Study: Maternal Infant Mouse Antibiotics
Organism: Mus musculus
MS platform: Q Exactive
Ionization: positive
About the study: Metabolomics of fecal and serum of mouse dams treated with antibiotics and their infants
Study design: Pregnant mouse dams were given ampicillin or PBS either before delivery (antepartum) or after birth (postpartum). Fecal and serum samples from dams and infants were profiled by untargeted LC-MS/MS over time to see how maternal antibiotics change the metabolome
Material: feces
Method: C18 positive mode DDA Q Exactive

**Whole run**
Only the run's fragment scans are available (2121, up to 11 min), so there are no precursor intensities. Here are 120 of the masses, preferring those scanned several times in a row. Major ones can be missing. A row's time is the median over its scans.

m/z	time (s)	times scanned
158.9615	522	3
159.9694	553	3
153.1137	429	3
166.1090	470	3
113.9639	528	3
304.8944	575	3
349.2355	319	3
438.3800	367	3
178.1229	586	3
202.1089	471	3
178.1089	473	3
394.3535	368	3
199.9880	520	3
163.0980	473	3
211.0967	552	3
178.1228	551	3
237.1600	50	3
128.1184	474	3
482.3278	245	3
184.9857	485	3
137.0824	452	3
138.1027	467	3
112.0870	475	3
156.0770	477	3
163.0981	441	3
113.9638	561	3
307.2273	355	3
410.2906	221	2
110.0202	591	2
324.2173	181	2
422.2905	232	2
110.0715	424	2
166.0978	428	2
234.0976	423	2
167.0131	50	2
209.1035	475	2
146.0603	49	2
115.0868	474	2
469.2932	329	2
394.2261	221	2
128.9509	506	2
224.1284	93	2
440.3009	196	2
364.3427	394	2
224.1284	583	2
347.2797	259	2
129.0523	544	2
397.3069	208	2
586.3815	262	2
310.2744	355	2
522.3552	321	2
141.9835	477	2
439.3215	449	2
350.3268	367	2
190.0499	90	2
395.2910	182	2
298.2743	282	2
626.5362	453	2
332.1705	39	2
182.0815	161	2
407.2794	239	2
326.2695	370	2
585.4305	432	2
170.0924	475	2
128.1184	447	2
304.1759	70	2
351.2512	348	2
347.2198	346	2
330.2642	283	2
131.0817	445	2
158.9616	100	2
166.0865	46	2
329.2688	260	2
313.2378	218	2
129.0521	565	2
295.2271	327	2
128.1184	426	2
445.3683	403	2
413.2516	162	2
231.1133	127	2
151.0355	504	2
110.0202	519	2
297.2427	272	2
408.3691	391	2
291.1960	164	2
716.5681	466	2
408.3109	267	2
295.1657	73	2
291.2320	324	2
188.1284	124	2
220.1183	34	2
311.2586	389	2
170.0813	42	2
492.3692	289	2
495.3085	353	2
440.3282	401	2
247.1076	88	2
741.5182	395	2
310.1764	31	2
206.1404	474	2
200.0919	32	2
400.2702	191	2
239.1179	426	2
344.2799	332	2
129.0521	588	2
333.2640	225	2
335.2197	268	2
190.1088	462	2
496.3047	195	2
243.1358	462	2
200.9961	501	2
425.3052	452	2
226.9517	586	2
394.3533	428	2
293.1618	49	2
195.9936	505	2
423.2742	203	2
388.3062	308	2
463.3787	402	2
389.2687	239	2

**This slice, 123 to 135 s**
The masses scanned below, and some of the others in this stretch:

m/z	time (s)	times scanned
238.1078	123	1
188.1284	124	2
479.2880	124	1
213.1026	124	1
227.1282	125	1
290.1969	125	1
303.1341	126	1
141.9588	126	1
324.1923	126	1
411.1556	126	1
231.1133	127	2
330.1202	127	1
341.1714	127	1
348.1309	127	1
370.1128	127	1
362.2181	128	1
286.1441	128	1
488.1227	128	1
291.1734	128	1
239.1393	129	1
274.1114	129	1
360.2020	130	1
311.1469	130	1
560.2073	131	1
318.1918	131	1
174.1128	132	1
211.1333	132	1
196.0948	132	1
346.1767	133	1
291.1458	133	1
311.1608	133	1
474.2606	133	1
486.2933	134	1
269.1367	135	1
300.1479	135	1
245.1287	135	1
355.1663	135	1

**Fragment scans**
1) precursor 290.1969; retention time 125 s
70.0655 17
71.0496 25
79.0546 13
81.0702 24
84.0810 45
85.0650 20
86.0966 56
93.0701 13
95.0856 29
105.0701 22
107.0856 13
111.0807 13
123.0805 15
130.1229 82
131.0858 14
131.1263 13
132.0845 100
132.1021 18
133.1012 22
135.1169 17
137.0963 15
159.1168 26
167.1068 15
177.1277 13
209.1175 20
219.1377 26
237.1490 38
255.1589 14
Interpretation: Ion formula probably C14H28NO5+. This ion alone may not settle the call. (p = 0.61).
Peak assignments:
70.0655: C4H8N+
71.0496: C4H7O+
79.0546: C6H7+
81.0702: C6H9+
84.0810: C5H10N+
85.0650: C5H9O+
86.0966: C5H12N+
93.0701: C7H9+
95.0856: C7H11+
105.0701: C8H9+
107.0856: C8H11+
111.0807: C7H11O+
123.0805: C8H11O+
130.1229: C7H16NO+
131.0858: C10H11+
132.1021: C6H14NO2+
137.0963: C9H13O+
159.1168: C12H15+
177.1277: C12H17O+
209.1175: C12H17O3+
219.1377: C14H19O2+
237.1490: C14H21O3+
255.1589: C14H23O4+

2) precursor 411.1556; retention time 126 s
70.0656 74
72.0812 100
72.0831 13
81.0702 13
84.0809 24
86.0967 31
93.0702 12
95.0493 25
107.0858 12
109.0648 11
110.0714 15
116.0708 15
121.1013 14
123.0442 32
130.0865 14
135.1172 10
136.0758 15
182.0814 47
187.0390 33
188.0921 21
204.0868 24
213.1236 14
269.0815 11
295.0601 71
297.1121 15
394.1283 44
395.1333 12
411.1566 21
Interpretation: Mass differences fit NH3 to 394.1283. Candidate ion formulas, none certain: C22H23N2O6+, score 0.89; C14H27N4O8S+, score 0.10. The first would be C22H22N2O6 as [M+H]+. Under C22H23N2O6+: assigned product ions: 394.1283 C22H20NO6+, 297.1121 C18H17O4+, 295.0601 C17H11O5+, 269.0815 C16H13O4+, 213.1236 C10H17N2O3+, 204.0868 C8H14NO5+, 188.0921 C8H14NO4+, 187.0390 C11H7O3+, 182.0814 C9H12NO3+, 136.0758 C8H10NO+, 130.0865 C6H12NO2+, 123.0442 C7H7O2+, 116.0708 C5H10NO2+, 109.0648 C7H9O+, 107.0858 C8H11+, 95.0493 C6H7O+, 93.0702 C7H9+, 86.0967 C5H12N+, 84.0809 C5H10N+, 81.0702 C6H9+, 72.0812 C4H10N+, 70.0656 C4H8N+.

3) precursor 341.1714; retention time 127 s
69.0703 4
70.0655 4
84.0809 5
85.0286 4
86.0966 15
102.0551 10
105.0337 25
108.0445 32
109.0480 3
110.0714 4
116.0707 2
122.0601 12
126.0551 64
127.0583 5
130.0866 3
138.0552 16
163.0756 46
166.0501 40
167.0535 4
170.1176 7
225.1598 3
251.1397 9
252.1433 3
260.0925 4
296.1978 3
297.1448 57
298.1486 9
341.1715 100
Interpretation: Ion formula probably C16H25N2O6+. (p = 0.50).
Peak assignments:
69.0703: C5H9+
70.0655: C4H8N+
84.0809: C5H10N+
85.0286: C4H5O2+
86.0966: C5H12N+
102.0551: C4H8NO2+
105.0337: C7H5O+
108.0445: C6H6NO+
122.0601: C7H8NO+
126.0551: C6H8NO2+
130.0866: C6H12NO2+
138.0552: C7H8NO2+
163.0756: C10H11O2+
166.0501: C8H8NO3+
170.1176: C9H16NO2+
225.1598: C12H21N2O2+
251.1397: C13H19N2O3+
260.0925: C14H14NO4+
297.1448: C14H21N2O5+
341.1715: C16H25N2O6+ precursor

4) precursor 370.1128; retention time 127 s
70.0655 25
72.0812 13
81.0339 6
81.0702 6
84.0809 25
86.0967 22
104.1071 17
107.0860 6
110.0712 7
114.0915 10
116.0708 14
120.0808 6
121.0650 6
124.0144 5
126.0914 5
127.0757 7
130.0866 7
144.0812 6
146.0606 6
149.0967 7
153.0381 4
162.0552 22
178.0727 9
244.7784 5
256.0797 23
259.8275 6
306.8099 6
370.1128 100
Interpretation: Ion formula probably C15H17N5NaO5+. This ion alone may not settle the call. (p = 0.70).
Peak assignments:
70.0655: C4H8N+
72.0812: C4H10N+
81.0339: C5H5O+
81.0702: C6H9+
84.0809: C5H10N+
86.0967: C5H12N+
107.0860: C8H11+
110.0712: C5H8N3+
114.0915: C6H12NO+
116.0708: C5H10NO2+
120.0808: C8H10N+
121.0650: C8H9O+
124.0144: C4H2N3O2+
126.0914: C7H12NO+
127.0757: C7H11O2+
130.0866: C6H12NO2+
144.0812: C10H10N+
146.0606: C9H8NO+
149.0967: C10H13O+
162.0552: C9H8NO2+
178.0727: C7H8N5O+
256.0797: C9H12N4O5+•
370.1128: C15H17N5NaO5+ precursor

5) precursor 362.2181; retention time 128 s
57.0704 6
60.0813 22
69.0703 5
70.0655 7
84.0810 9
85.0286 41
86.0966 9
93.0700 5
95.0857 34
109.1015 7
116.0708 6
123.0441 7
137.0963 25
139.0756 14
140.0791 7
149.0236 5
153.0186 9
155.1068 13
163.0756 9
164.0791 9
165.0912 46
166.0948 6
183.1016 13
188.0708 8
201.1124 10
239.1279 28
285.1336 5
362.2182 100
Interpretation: Probably CAR 10:1;O3, C17H31NO7, as [M+H]+. (p = 0.85).
Peak assignments:
57.0704: C4H9+
60.0813: C3H10N+
69.0703: C5H9+
70.0655: C4H8N+
84.0810: C5H10N+
85.0286: C4H5O2+
86.0966: C5H12N+
93.0700: C7H9+
95.0857: C7H11+
109.1015: C8H13+
116.0708: C5H10NO2+
123.0441: C7H7O2+
137.0963: C9H13O+
139.0756: C8H11O2+
149.0236: C8H5O3+
153.0186: C7H5O4+
155.1068: C9H15O2+
163.0756: C10H11O2+
165.0912: C10H13O2+
183.1016: C10H15O3+
188.0708: C11H10NO2+
201.1124: C10H17O4+
285.1336: C14H21O6+
362.2182: C17H32NO7+ precursor

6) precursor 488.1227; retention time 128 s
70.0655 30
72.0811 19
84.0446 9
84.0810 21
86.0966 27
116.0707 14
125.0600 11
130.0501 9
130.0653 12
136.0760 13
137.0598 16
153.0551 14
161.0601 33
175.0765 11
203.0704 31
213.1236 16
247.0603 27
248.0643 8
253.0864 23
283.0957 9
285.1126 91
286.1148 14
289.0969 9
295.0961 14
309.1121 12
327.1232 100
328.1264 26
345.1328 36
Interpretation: By mass alone: 153.0551 C8H9O3+, 136.0760 C8H10NO+, 130.0653 C9H8N+, 130.0501 C5H8NO3+, 125.0600 C7H9O2+, 116.0707 C5H10NO2+, 86.0966 C5H12N+, 84.0810 C5H10N+, 84.0446 C4H6NO+, 72.0811 C4H10N+, 70.0655 C4H8N+. Commonly read as 86.0966 (leucine or isoleucine immonium), 84.0810 (lysine or pipecolate immonium), 70.0655 (proline immonium), though other structures fit.

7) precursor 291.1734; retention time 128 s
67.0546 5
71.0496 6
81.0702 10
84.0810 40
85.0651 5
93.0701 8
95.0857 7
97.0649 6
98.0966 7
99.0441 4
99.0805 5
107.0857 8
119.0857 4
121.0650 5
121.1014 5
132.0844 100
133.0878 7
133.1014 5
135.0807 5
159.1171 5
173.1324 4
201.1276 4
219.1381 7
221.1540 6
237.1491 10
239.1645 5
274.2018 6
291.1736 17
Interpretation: Likely formula C13H26N2O3S ([M+H]+, ion C13H27N2O3S+). This scan alone may not settle the call. (p = 0.81).
Peak assignments:
67.0546: C5H7+
71.0496: C4H7O+
81.0702: C6H9+
84.0810: C5H10N+
85.0651: C5H9O+
93.0701: C7H9+
95.0857: C7H11+
97.0649: C6H9O+
98.0966: C6H12N+
99.0441: C5H7O2+
99.0805: C6H11O+
107.0857: C8H11+
119.0857: C9H11+
121.0650: C8H9O+
132.0844: C6H14NS+
135.0807: C9H11O+
159.1171: C12H15+
291.1736: C13H27N2O3S+ precursor

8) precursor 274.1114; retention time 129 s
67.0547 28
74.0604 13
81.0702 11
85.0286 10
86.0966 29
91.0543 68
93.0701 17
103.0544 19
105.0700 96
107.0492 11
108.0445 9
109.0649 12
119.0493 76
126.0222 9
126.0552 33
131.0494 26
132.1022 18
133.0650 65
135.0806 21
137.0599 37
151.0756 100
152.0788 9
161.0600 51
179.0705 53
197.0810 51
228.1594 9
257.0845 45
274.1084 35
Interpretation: Ion formula probably C12H20NO4S+. (p = 0.80).
Peak assignments:
67.0547: C5H7+
81.0702: C6H9+
85.0286: C4H5O2+
91.0543: C7H7+
93.0701: C7H9+
103.0544: C8H7+
105.0700: C8H9+
107.0492: C7H7O+
109.0649: C7H9O+
119.0493: C8H7O+
131.0494: C9H7O+
133.0650: C9H9O+
135.0806: C9H11O+
137.0599: C8H9O2+
151.0756: C9H11O2+
161.0600: C10H9O2+
179.0705: C10H11O3+
197.0810: C10H13O4+
257.0845: C12H17O4S+
274.1084: C12H20NO4S+ precursor

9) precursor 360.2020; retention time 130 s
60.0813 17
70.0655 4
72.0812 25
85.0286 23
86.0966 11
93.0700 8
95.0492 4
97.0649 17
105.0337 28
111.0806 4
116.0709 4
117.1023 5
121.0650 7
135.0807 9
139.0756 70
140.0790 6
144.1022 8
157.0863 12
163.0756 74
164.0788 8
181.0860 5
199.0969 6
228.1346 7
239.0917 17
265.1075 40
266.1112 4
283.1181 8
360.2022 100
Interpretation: Tentatively the lipid CAR 10:2;O3 (C17H29NO7, [M+H]+). This scan alone may not settle the call. (p = 0.74).
Peak assignments:
60.0813: C3H10N+
70.0655: C4H8N+
72.0812: C4H10N+
85.0286: C4H5O2+
86.0966: C5H12N+
93.0700: C7H9+
95.0492: C6H7O+
97.0649: C6H9O+
105.0337: C7H5O+
111.0806: C7H11O+
116.0709: C5H10NO2+
121.0650: C8H9O+
135.0807: C9H11O+
139.0756: C8H11O2+
144.1022: C7H14NO2+
157.0863: C8H13O3+
163.0756: C10H11O2+
181.0860: C10H13O3+
199.0969: C10H15O4+
265.1075: C14H17O5+
283.1181: C14H19O6+
360.2022: C17H30NO7+ precursor

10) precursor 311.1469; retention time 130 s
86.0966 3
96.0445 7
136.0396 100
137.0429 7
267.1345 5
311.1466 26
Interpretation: The ion is C14H24NaO6+. This ion alone may not settle the call. Much of the strong signal is not assigned to this ion.

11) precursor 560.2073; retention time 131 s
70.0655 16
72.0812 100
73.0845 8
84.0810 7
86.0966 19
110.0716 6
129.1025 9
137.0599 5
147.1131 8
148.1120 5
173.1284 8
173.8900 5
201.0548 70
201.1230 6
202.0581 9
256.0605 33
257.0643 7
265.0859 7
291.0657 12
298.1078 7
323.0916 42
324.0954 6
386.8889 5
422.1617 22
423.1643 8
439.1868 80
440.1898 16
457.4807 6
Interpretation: By mass alone: 173.1284 C8H17N2O2+, 148.1120 C10H14N+, 147.1131 C6H15N2O2+, 137.0599 C8H9O2+, 129.1025 C6H13N2O+, 110.0716 C5H8N3+, 86.0966 C5H12N+, 84.0810 C5H10N+, 72.0812 C4H10N+, 70.0655 C4H8N+. Commonly read as 86.0966 (leucine or isoleucine immonium), 70.0655 (proline immonium), though other structures fit. Candidate ion formulas, none certain: C27H34N3O8S+, score 0.10.

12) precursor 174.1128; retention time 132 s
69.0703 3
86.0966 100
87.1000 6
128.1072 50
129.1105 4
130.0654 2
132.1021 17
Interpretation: Tentatively N-acetyl-l-leucine, CC(=O)NC(CC(C)C)C(=O)O or a related isomer (C8H15NO3, [M+H]+). (p = 0.64). Likely class: Carboxylic acids and derivatives.
Peak assignments:
86.0966: C5H12N+
128.1072: C7H14NO+
132.1021: C6H14NO2+

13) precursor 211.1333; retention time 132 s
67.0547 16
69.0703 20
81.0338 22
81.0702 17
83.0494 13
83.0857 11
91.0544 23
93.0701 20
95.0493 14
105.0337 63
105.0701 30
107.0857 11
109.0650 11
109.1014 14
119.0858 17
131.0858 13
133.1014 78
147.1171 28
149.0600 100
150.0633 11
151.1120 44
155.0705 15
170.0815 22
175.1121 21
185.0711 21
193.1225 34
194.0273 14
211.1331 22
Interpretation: Tentatively Jasmonic acid, CCC=CCC1C(=O)CCC1CC(=O)O (C12H18O3, [M+H]+). (p = 0.53).
Peak assignments:
67.0547: C5H7+
69.0703: C5H9+
81.0338: C5H5O+
81.0702: C6H9+
83.0494: C5H7O+
83.0857: C6H11+
91.0544: C7H7+
93.0701: C7H9+
95.0493: C6H7O+
105.0337: C7H5O+
105.0701: C8H9+
107.0857: C8H11+
109.0650: C7H9O+
109.1014: C8H13+
119.0858: C9H11+
131.0858: C10H11+
147.1171: C11H15+
149.0600: C9H9O2+
151.1120: C10H15O+
155.0705: C8H11O3+
175.1121: C12H15O+
193.1225: C12H17O2+
211.1331: C12H19O3+ precursor
Chance of each structure for C12H18O3 [M+H]+:
Jasmonic acid, CCC=CCC1C(=O)CCC1CC(=O)O (53%)
something else (47%)

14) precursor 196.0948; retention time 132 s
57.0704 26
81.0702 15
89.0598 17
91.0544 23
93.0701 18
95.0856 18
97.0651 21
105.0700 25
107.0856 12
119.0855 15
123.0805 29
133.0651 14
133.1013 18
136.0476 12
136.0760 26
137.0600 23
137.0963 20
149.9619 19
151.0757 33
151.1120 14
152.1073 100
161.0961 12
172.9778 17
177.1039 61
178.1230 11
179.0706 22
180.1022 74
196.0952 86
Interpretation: Appears at about the same time as scan 12, and the two masses fit one molecule, C8H15NO3, as [M+H]+ there and [M+Na]+ here. So this ion is probably C8H15NNaO3+.

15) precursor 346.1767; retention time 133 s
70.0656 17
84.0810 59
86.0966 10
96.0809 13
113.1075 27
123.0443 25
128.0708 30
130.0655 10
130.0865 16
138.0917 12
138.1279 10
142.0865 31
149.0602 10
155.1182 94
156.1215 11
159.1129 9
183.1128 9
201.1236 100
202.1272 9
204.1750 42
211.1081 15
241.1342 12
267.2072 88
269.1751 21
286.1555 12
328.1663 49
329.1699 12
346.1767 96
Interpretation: Mass differences fit H2O to 328.1663, C2H4O2 to 286.1555. By mass alone: 159.1129 C7H15N2O2+, 155.1182 C8H15N2O+, 142.0865 C7H12NO2+, 138.1279 C9H16N+, 138.0917 C8H12NO+, 130.0865 C6H12NO2+, 130.0655 C9H8N+, 128.0708 C6H10NO2+, 123.0443 C7H7O2+, 113.1075 C6H13N2+, 96.0809 C6H10N+, 86.0966 C5H12N+, 84.0810 C5H10N+, 70.0656 C4H8N+. Commonly read as 84.0810 (lysine or pipecolate immonium), 70.0656 (proline immonium), though other structures fit.

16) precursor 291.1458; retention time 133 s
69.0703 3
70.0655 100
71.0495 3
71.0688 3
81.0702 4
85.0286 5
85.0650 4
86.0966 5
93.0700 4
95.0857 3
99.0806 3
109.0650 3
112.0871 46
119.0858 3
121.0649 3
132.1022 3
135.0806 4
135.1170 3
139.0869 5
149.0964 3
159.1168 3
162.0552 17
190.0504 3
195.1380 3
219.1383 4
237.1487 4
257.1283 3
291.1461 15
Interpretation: Candidate ion formulas, none certain: C14H19N4O3+, score 0.56. The first would be C14H18N4O3 as [M+H]+. Under C14H19N4O3+: fragment formulas: 162.0552 C9H8NO2+, 139.0869 C7H11N2O+, 112.0871 C5H10N3+, 86.0966 C5H12N+, 85.0650 C5H9O+, 85.0286 C4H5O2+, 81.0702 C6H9+, 70.0655 C4H8N+.

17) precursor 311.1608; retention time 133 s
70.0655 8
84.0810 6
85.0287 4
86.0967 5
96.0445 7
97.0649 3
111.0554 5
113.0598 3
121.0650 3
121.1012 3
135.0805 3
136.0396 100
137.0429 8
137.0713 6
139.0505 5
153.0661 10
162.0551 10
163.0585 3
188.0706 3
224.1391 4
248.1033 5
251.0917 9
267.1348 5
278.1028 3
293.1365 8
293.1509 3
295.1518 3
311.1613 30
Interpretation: Candidate ion formulas, none certain: C15H23N2O5+, score 0.88. The first would be C15H22N2O5 as [M+H]+. Under C15H23N2O5+: peaks explained: 267.1348 C13H19N2O4+, 251.0917 C13H15O5+, 162.0551 C9H8NO2+, 153.0661 C7H9N2O2+, 139.0505 C6H7N2O2+, 137.0713 C7H9N2O+, 136.0396 C7H6NO2+, 111.0554 C5H7N2O+, 96.0445 C5H6NO+, 86.0967 C5H12N+, 84.0810 C5H10N+, 70.0655 C4H8N+.

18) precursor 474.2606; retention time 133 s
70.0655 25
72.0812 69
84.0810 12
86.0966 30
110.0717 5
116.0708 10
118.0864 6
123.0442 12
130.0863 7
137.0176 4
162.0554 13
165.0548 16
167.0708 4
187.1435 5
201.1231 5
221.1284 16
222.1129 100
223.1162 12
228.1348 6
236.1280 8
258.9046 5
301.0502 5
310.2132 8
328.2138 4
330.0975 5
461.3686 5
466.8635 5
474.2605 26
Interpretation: Tentatively NCCCCN(CCCNC(=O)CCc1ccc(O)c(O)c1)C(=O)CCc1ccc(O)c(O)c1 or a related isomer (C25H35N3O6, [M+H]+). (p = 0.51). Likely class: Phenols.
Peak assignments:
70.0655: C4H8N+
72.0812: C4H10N+
84.0810: C5H10N+
86.0966: C5H12N+
110.0717: C5H8N3+
116.0708: C5H10NO2+
118.0864: C5H12NO2+
123.0442: C7H7O2+
130.0863: C6H12NO2+
162.0554: C9H8NO2+
165.0548: C9H9O3+
167.0708: C9H11O3+
187.1435: C9H19N2O2+
201.1231: C9H17N2O3+
221.1284: C12H17N2O2+
222.1129: C12H16NO3+
228.1348: C10H18N3O3+
236.1280: C13H18NO3+
310.2132: C16H28N3O3+
330.0975: C17H16NO6+
474.2605: C25H36N3O6+ precursor
Chance of each structure for C25H35N3O6 [M+H]+:
NCCCCN(CCCNC(=O)CCc1ccc(O)c(O)c1)C(=O)CCc1ccc(O)c(O)c1 (31%)
Di-dihydrocaffeoyl spermidine, O=C(CCc1ccc(O)c(O)c1)NCCCCNCCCNC(=O)CCc1ccc(O)c(O)c1 (14%)
NCCCN(CCCCNC(=O)CCc1ccc(O)c(O)c1)C(=O)CCc1ccc(O)c(O)c1 (7%)
NCCCNCCCCN(C(=O)CCc1ccc(O)c(O)c1)C(=O)CCc1ccc(O)c(O)c1 (6%)
something else (42%)

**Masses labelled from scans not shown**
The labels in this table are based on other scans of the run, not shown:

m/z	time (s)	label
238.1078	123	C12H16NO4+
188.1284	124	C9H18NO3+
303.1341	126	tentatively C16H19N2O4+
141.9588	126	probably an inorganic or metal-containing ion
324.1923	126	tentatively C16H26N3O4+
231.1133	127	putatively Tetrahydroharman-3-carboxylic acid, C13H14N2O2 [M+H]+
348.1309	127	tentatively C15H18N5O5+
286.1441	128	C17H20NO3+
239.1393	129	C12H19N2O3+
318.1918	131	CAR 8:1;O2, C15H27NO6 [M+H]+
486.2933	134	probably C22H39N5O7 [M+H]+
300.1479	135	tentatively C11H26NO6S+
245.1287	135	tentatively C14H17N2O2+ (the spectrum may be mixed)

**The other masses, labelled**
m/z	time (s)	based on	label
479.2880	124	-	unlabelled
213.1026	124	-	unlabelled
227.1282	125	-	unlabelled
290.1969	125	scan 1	tentatively C14H28NO5+
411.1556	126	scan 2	unlabelled
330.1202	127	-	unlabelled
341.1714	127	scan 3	tentatively C16H25N2O6+
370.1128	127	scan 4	tentatively C15H17N5NaO5+
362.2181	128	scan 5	likely CAR 10:1;O3, C17H31NO7 [M+H]+
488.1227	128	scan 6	unlabelled
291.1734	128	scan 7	probably C13H26N2O3S [M+H]+
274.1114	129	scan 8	tentatively C12H20NO4S+
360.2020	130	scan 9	tentatively CAR 10:2;O3, C17H29NO7 [M+H]+
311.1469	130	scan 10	probably C14H24NaO6+ (the spectrum may be mixed)
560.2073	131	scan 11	unlabelled
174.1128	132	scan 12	tentatively N-acetyl-l-leucine or an isomer, C8H15NO3 [M+H]+
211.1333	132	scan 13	tentatively Jasmonic acid, C12H18O3 [M+H]+
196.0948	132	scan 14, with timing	probably [M+Na]+ of the molecule that gives 174.1128 (tentatively N-acetyl-l-leucine or an isomer)
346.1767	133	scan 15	unlabelled
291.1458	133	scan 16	unlabelled
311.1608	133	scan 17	unlabelled
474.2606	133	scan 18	tentatively NCCCCN(CCCNC(=O)CCc1ccc(O)c(O)c1)C(=O)CCc1ccc(O)c(O)c1 or an isomer, C25H35N3O6 [M+H]+
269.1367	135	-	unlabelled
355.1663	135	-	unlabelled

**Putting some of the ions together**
- At 132 s, 2 masses probably come from one molecule, tentatively N-acetyl-l-leucine or an isomer (C8H15NO3): 174.1128 [M+H]+ and 196.0948 [M+Na]+.